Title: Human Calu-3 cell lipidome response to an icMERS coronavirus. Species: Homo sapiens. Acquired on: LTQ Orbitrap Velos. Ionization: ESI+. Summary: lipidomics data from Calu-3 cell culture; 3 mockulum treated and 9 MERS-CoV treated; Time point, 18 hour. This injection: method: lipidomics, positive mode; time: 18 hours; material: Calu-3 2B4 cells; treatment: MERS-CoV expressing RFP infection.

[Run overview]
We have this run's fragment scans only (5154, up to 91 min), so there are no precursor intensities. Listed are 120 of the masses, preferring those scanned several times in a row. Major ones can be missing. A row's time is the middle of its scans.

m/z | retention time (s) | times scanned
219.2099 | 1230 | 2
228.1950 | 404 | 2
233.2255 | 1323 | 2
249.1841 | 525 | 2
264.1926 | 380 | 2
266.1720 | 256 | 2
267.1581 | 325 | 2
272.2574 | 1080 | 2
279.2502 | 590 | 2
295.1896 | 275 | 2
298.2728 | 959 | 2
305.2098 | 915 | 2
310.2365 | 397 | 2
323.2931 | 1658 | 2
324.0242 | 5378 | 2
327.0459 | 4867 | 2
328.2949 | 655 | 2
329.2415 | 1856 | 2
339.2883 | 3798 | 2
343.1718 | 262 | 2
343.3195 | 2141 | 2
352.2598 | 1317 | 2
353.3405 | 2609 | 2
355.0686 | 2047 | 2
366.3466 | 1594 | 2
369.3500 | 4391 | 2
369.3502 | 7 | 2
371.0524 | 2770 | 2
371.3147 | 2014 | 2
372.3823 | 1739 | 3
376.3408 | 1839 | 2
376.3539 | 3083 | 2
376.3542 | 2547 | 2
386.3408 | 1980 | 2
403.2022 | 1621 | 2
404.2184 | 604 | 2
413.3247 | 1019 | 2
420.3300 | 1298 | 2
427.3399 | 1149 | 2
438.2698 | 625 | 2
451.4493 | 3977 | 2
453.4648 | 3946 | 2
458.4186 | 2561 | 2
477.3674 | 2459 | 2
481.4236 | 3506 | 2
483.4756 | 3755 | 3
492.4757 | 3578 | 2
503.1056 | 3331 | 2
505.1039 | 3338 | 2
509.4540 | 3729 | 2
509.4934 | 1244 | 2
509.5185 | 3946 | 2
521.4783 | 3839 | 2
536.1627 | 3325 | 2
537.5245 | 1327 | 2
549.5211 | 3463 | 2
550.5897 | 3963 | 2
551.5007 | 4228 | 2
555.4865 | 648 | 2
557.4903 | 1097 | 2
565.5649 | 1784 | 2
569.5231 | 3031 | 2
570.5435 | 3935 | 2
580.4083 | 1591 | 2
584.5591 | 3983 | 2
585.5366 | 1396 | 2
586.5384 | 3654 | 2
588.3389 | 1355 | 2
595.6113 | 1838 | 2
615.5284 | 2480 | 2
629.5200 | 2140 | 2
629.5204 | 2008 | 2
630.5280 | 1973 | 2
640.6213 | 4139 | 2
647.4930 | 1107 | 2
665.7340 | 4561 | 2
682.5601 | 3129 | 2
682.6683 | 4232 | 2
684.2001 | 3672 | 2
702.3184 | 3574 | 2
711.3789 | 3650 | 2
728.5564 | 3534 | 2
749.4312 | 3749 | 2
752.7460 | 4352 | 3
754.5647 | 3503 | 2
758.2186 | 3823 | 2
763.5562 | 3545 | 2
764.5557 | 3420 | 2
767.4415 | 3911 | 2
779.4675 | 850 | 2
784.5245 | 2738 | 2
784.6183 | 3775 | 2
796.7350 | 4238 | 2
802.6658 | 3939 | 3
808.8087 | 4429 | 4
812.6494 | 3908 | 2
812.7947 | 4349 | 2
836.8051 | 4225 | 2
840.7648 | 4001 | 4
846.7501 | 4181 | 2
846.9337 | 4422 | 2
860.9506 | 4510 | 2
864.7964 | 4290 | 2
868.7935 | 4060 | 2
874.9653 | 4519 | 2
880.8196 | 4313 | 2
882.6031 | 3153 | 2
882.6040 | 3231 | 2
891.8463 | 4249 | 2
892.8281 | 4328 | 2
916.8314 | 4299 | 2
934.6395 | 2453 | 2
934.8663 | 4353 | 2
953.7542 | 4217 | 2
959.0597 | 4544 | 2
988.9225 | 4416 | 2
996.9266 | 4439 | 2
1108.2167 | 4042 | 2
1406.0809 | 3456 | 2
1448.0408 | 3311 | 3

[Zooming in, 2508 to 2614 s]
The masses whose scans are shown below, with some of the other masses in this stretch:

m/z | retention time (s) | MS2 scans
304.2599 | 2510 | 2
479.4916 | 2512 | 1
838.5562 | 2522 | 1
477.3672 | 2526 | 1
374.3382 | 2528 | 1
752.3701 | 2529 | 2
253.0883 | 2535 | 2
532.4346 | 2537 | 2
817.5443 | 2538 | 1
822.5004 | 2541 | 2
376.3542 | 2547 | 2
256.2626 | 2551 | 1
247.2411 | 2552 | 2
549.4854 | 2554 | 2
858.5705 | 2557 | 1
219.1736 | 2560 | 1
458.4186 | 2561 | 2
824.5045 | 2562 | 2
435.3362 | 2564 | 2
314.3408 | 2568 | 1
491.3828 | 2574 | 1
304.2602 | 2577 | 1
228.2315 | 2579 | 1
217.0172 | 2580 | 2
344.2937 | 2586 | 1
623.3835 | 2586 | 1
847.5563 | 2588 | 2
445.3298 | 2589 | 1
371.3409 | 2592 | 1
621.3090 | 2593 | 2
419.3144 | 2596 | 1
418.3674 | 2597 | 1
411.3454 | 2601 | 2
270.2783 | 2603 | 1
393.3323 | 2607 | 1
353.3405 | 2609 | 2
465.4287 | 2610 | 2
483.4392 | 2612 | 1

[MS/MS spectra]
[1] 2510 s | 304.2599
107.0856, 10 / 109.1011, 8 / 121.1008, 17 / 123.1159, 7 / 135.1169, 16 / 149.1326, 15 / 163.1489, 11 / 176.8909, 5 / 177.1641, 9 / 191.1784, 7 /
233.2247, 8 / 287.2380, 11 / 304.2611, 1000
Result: Tentatively the lipid FA 18:1 amide (C18H35NO, [M+Na]+). This ion alone may not settle the call.
Fragment ions:
  107.0856: C8H11+
  109.1011: C8H13+
  121.1008: C9H13+
  123.1159: C9H15+
  135.1169: C10H15+
  149.1326: C11H17+
  163.1489: C12H19+
  177.1641: C13H21+
  304.2611: precursor

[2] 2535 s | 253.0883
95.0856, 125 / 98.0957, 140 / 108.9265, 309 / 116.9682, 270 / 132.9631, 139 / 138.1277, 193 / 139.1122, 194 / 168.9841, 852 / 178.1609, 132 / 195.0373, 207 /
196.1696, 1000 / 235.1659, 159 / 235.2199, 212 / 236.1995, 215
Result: Low-mass fragments fit 139.1122 C9H15O+, 95.0856 C7H11+.

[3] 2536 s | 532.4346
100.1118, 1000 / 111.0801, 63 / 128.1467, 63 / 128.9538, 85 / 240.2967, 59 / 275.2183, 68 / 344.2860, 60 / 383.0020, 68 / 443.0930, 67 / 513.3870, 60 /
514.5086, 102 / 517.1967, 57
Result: Tentative composition C33H58NO4+.
Fragment ions:
  100.1118: C6H14N+
  111.0801: C7H11O+

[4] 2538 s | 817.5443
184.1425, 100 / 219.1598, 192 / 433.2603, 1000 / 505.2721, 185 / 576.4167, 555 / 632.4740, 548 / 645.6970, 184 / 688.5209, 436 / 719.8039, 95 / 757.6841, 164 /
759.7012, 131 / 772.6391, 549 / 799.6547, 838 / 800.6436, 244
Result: Likely formula C48H69N3O7 ([M+NH4]+, ion C48H73N4O7+). This ion alone may not settle the call.
Fragment ions:
  505.2721: C30H37N2O5+
  576.4167: C36H54N3O3+
  632.4740: C37H64N2O6+•
  688.5209: C47H66N3O+

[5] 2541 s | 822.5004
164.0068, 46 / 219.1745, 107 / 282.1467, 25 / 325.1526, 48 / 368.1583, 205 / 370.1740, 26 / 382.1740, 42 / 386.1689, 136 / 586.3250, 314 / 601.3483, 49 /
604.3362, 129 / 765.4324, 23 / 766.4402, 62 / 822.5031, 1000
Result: Appears at about the same time as scan 4, and together they fit one molecule, C48H69N3O7, as [M+NH4]+ there and [M+Na]+ here. The ion is then C48H69N3NaO7+.
Fragment ions:
  164.0068: C4H3N3NaO3+
  219.1745: C15H23O+
  282.1467: C16H21NNaO2+
  325.1526: C17H22N2NaO3+
  368.1583: C18H23N3NaO4+
  370.1740: C18H25N3NaO4+
  382.1740: C19H25N3NaO4+
  386.1689: C18H25N3NaO5+
  601.3483: C36H50NaO6+
  766.4402: C44H61N3NaO7+ (C4H8 lost)
  822.5031: precursor
Candidates for C48H69N3O7 [M+Na]+, with the chance of each:
  7% CC(C)(C)c1cc(Cn2c(=O)n(Cc3cc(C(C)(C)C)c(O)c(C(C)(C)C)c3)c(=O)n(Cc3cc(C(C)(C)C)c(O)c(C(C)(C)CO)c3)c2=O)cc(C(C)(C)C)c1O (in silico)
  4% CC(C)(C)c1cc(Cn2c(=O)n(Cc3cc(C(C)(C)C)c(O)c(C(C)(C)C)c3)c(=O)n(C(O)c3cc(C(C)(C)C)c(O)c(C(C)(C)C)c3)c2=O)cc(C(C)(C)C)c1O (in silico)
  4% CC(C)(C)c1cc(Cn2c(=O)n(Cc3cc(C(C)(C)C)c(O)c(C(C)(C)C)c3)c(=O)n(Cc3cc(C(C)(C)C)c(O)c(C(C)(C)C)c3O)c2=O)cc(C(C)(C)C)c1O (in silico)
  85% something else

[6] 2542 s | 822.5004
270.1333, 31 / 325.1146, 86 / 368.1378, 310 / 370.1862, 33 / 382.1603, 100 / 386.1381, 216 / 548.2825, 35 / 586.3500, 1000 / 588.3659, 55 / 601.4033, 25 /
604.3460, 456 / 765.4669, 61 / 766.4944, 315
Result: Appears at about the same time as scan 4, and together they fit one molecule, C48H69N3O7, as [M+NH4]+ there and [M+Na]+ here. So this ion is probably C48H69N3NaO7+.
Fragment ions:
  325.1146: C16H18N2NaO4+
  604.3460: C34H49N2NaO6+•
  765.4669: C47H66NaO7+ (CH3N3 lost)
  766.4944: C48H66N2O6+•
Candidates for C48H69N3O7 [M+Na]+, with the chance of each:
  5% CC(C)(C)c1cc(Cn2c(=O)n(Cc3cc(C(C)(C)C)c(O)c(C(C)(C)C)c3)c(=O)n(Cc3cc(C(C)(C)C)c(O)c(C(C)(C)CO)c3)c2=O)cc(C(C)(C)C)c1O (in silico)
  3% CC(C)(C)c1cc(Cn2c(=O)n(Cc3cc(C(C)(C)C)c(O)c(C(C)(C)C)c3)c(=O)n(C(O)c3cc(C(C)(C)C)c(O)c(C(C)(C)C)c3)c2=O)cc(C(C)(C)C)c1O (in silico)
  3% CC(C)(C)c1cc(Cn2c(=O)n(Cc3cc(C(C)(C)C)c(O)c(C(C)(C)C)c3)c(=O)n(Cc3cc(C(C)(C)C)c(O)c(C(C)(C)C)c3O)c2=O)cc(C(C)(C)C)c1O (in silico)
  89% something else

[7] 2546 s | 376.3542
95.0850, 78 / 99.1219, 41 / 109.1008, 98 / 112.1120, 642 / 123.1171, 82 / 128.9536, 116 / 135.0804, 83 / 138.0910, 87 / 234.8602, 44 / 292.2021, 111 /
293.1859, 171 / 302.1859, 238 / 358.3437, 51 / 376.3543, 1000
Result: Low-mass fragments fit 135.0804 C9H11O+, 123.1171 C9H15+, 112.1120 C7H14N+, 109.1008 C8H13+, 95.0850 C7H11+.

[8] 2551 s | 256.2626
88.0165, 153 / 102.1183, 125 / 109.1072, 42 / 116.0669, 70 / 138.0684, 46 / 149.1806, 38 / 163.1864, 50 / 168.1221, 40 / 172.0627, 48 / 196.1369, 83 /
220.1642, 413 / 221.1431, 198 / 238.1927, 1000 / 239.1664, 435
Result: Tentative composition C16H34NO+. A better scan would help confirm this. Much of the strong signal is not assigned to this ion.

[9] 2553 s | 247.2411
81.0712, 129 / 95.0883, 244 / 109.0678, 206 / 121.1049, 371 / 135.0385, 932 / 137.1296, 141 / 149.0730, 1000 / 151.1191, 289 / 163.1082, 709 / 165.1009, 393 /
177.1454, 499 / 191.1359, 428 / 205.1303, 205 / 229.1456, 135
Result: Composition C18H31+; not identified further. A better scan would help confirm this. Much of the strong signal is not assigned to this ion.

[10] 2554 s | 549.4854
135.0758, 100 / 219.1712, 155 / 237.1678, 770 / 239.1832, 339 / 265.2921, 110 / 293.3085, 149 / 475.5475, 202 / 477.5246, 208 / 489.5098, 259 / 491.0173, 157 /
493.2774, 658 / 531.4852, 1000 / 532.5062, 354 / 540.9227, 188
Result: Composition C35H65O4+; not identified further. A better scan would help confirm this. Much of the strong signal is not assigned to this ion.

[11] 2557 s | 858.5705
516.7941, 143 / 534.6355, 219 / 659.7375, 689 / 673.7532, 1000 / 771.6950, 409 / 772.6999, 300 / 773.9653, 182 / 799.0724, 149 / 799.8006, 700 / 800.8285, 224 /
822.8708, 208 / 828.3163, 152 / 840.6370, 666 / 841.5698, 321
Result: Tentative composition C48H81N3O8P+. This ion alone may not settle the call. Much of the strong signal is not assigned to this ion.

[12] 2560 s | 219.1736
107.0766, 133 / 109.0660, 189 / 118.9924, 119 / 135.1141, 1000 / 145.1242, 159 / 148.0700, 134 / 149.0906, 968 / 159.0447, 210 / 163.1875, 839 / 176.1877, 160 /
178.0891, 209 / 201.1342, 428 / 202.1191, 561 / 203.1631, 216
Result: Tentative composition C15H23O+. A better scan would help confirm this. Much of the strong signal is not assigned to this ion.

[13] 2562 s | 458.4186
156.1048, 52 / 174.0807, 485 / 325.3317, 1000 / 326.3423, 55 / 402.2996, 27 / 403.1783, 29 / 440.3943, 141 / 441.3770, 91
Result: Composition C27H56NO4+; not identified further. A better scan would help confirm this.

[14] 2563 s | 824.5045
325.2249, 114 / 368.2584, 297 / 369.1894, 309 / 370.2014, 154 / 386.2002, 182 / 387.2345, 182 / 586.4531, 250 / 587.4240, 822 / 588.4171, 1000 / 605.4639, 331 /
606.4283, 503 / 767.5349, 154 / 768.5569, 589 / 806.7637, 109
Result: Tentative composition C48H69N3NaO7+. The selected precursor is its M+2 isotope peak.

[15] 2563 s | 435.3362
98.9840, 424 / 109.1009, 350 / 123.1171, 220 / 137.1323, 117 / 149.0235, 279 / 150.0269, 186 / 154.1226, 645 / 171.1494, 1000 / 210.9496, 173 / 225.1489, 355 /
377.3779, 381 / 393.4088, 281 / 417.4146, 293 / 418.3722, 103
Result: Low-mass fragments fit 171.1494 C9H19N2O+, 154.1226 C9H16NO+, 137.1323 C10H17+, 123.1171 C9H15+, 109.1009 C8H13+.

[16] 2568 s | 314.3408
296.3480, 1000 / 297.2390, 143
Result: Tentative composition C20H44NO+. Much of the strong signal is not assigned to this ion.

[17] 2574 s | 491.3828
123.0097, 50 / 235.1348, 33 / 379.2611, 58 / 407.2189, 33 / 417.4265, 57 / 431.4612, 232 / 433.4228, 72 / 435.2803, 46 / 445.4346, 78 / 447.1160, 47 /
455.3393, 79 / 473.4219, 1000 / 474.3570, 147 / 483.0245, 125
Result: Tentative composition C29H51N2O4+. A better scan would help confirm this.

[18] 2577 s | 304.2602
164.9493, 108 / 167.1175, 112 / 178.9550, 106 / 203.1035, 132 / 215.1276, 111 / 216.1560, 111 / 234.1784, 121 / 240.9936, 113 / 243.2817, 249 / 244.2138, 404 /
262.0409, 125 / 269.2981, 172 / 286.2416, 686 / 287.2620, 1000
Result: Composition C18H35NNaO+; not identified further. This ion alone may not settle the call. Much of the strong signal is not assigned to this ion.

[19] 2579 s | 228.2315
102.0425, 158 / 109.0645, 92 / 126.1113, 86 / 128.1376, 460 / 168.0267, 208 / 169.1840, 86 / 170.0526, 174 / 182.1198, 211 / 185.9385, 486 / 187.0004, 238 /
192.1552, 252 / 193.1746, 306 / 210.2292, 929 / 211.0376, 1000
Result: Not annotated.

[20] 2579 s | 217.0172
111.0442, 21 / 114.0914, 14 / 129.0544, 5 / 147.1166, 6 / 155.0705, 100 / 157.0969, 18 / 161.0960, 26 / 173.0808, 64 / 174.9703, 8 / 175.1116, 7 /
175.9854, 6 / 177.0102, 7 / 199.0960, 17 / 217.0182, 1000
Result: Low-mass fragments fit 111.0442 C6H7O2+.

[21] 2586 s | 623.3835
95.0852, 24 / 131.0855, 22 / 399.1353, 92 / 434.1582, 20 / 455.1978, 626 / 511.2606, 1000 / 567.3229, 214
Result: Precursor loses C4H8 to 567.3229. Tentative formulas, best first: C38H56O5P+, score 0.35.

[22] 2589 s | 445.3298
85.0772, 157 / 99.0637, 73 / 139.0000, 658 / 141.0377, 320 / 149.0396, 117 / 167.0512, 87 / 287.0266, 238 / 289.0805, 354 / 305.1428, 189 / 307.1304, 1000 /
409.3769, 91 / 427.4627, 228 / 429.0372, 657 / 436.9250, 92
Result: Tentative composition C28H45O4+. A better scan would help confirm this. Much of the strong signal is not assigned to this ion.

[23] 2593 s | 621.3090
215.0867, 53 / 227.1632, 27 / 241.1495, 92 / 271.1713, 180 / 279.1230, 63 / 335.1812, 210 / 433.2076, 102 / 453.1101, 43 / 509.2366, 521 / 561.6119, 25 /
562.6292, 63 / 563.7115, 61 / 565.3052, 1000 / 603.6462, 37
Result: Composition C33H51O7P2+; not identified further. A better scan would help confirm this.

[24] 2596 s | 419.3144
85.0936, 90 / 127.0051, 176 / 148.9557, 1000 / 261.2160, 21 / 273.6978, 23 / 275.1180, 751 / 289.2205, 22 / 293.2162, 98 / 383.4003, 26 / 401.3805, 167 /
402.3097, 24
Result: Composition C26H43O4+; not identified further. A better scan would help confirm this. Much of the strong signal is not assigned to this ion.

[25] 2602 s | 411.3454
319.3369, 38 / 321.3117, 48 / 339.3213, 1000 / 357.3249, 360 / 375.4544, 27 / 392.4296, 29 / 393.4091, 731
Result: Tentative composition C25H47O4+. A better scan would help confirm this. Much of the strong signal is not assigned to this ion.

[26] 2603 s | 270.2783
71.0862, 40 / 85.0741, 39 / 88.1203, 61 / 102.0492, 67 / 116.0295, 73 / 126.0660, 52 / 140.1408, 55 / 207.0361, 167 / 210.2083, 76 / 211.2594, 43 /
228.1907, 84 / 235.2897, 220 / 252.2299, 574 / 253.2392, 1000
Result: Tentative composition C17H36NO+.

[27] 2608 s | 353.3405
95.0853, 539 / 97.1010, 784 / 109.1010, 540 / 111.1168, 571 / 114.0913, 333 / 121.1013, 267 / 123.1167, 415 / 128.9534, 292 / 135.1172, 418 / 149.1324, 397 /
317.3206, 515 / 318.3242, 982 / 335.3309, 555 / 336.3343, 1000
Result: Tentative composition C23H45O2+.
Fragment ions:
  95.0853: C7H11+
  97.1010: C7H13+
  109.1010: C8H13+
  111.1168: C8H15+
  121.1013: C9H13+
  123.1167: C9H15+
  135.1172: C10H15+
  149.1324: C11H17+
  317.3206: C23H41+ (2 H2O lost)
  335.3309: C23H43O+ (H2O lost)

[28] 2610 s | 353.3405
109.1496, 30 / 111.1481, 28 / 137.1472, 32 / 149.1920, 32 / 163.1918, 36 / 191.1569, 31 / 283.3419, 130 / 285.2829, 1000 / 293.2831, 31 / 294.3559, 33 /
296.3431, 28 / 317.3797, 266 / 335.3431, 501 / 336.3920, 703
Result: Tentative composition C23H45O2+. A better scan would help confirm this. Much of the strong signal is not assigned to this ion.

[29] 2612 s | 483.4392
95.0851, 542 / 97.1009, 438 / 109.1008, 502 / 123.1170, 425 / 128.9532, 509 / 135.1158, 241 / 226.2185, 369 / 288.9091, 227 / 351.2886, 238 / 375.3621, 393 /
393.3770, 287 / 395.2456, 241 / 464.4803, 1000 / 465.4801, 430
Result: Low-mass fragments fit 123.1170 C9H15+, 109.1008 C8H13+, 97.1009 C7H13+, 95.0851 C7H11+.

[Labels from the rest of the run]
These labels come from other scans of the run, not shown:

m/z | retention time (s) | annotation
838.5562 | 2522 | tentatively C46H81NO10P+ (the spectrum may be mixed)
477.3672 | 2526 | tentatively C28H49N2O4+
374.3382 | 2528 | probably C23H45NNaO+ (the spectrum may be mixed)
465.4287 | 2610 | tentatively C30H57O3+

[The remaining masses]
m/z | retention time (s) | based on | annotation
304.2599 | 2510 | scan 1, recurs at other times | tentatively FA 18:1 amide, C18H35NO [M+Na]+, usually a lab contaminant (perhaps background, or a peak's tail)
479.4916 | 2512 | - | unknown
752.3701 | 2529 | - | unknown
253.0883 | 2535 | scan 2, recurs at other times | unknown (perhaps background, or a peak's tail)
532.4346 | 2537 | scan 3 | tentatively C33H58NO4+
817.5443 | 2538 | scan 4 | probably C48H69N3O7 [M+NH4]+
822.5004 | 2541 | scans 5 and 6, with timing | probably [M+Na]+ of the molecule that gives 817.5443 (C48H69N3O7)
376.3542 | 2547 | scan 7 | unknown
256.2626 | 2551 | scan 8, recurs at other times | tentatively C16H34NO+ (the spectrum may be mixed) (perhaps background, or a peak's tail)
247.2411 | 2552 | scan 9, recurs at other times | probably C18H31+ (the spectrum may be mixed) (perhaps background, or a peak's tail)
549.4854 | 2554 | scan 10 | probably C35H65O4+ (the spectrum may be mixed)
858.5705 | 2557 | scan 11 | tentatively C48H81N3O8P+ (the spectrum may be mixed)
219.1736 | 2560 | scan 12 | tentatively C15H23O+ (the spectrum may be mixed)
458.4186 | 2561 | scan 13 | probably C27H56NO4+
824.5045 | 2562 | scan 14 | perhaps an isotope peak of C48H69N3NaO7+
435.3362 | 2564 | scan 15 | unknown
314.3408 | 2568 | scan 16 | tentatively C20H44NO+ (the spectrum may be mixed)
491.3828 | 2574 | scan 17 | tentatively C29H51N2O4+
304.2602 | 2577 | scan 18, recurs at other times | probably C18H35NNaO+ (the spectrum may be mixed) (perhaps background, or a peak's tail)
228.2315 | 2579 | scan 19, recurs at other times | unknown (perhaps background, or a peak's tail)
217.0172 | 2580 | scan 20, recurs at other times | unknown (perhaps background, or a peak's tail)
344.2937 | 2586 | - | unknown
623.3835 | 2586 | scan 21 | unknown
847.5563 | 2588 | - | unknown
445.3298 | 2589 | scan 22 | tentatively C28H45O4+ (the spectrum may be mixed)
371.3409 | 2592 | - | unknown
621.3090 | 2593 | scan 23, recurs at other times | probably C33H51O7P2+ (perhaps background, or a peak's tail)
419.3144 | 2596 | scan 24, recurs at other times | probably C26H43O4+ (the spectrum may be mixed) (perhaps background, or a peak's tail)
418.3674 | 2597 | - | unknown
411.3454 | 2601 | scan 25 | tentatively C25H47O4+ (the spectrum may be mixed)
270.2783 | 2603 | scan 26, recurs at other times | tentatively C17H36NO+ (perhaps background, or a peak's tail)
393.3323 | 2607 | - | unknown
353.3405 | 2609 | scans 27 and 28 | tentatively C23H45O2+
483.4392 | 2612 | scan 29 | unknown

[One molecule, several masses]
- At 2538 s, 2 masses probably come from one molecule, C48H69N3O7: 817.5443 [M+NH4]+ and 822.5004 [M+Na]+.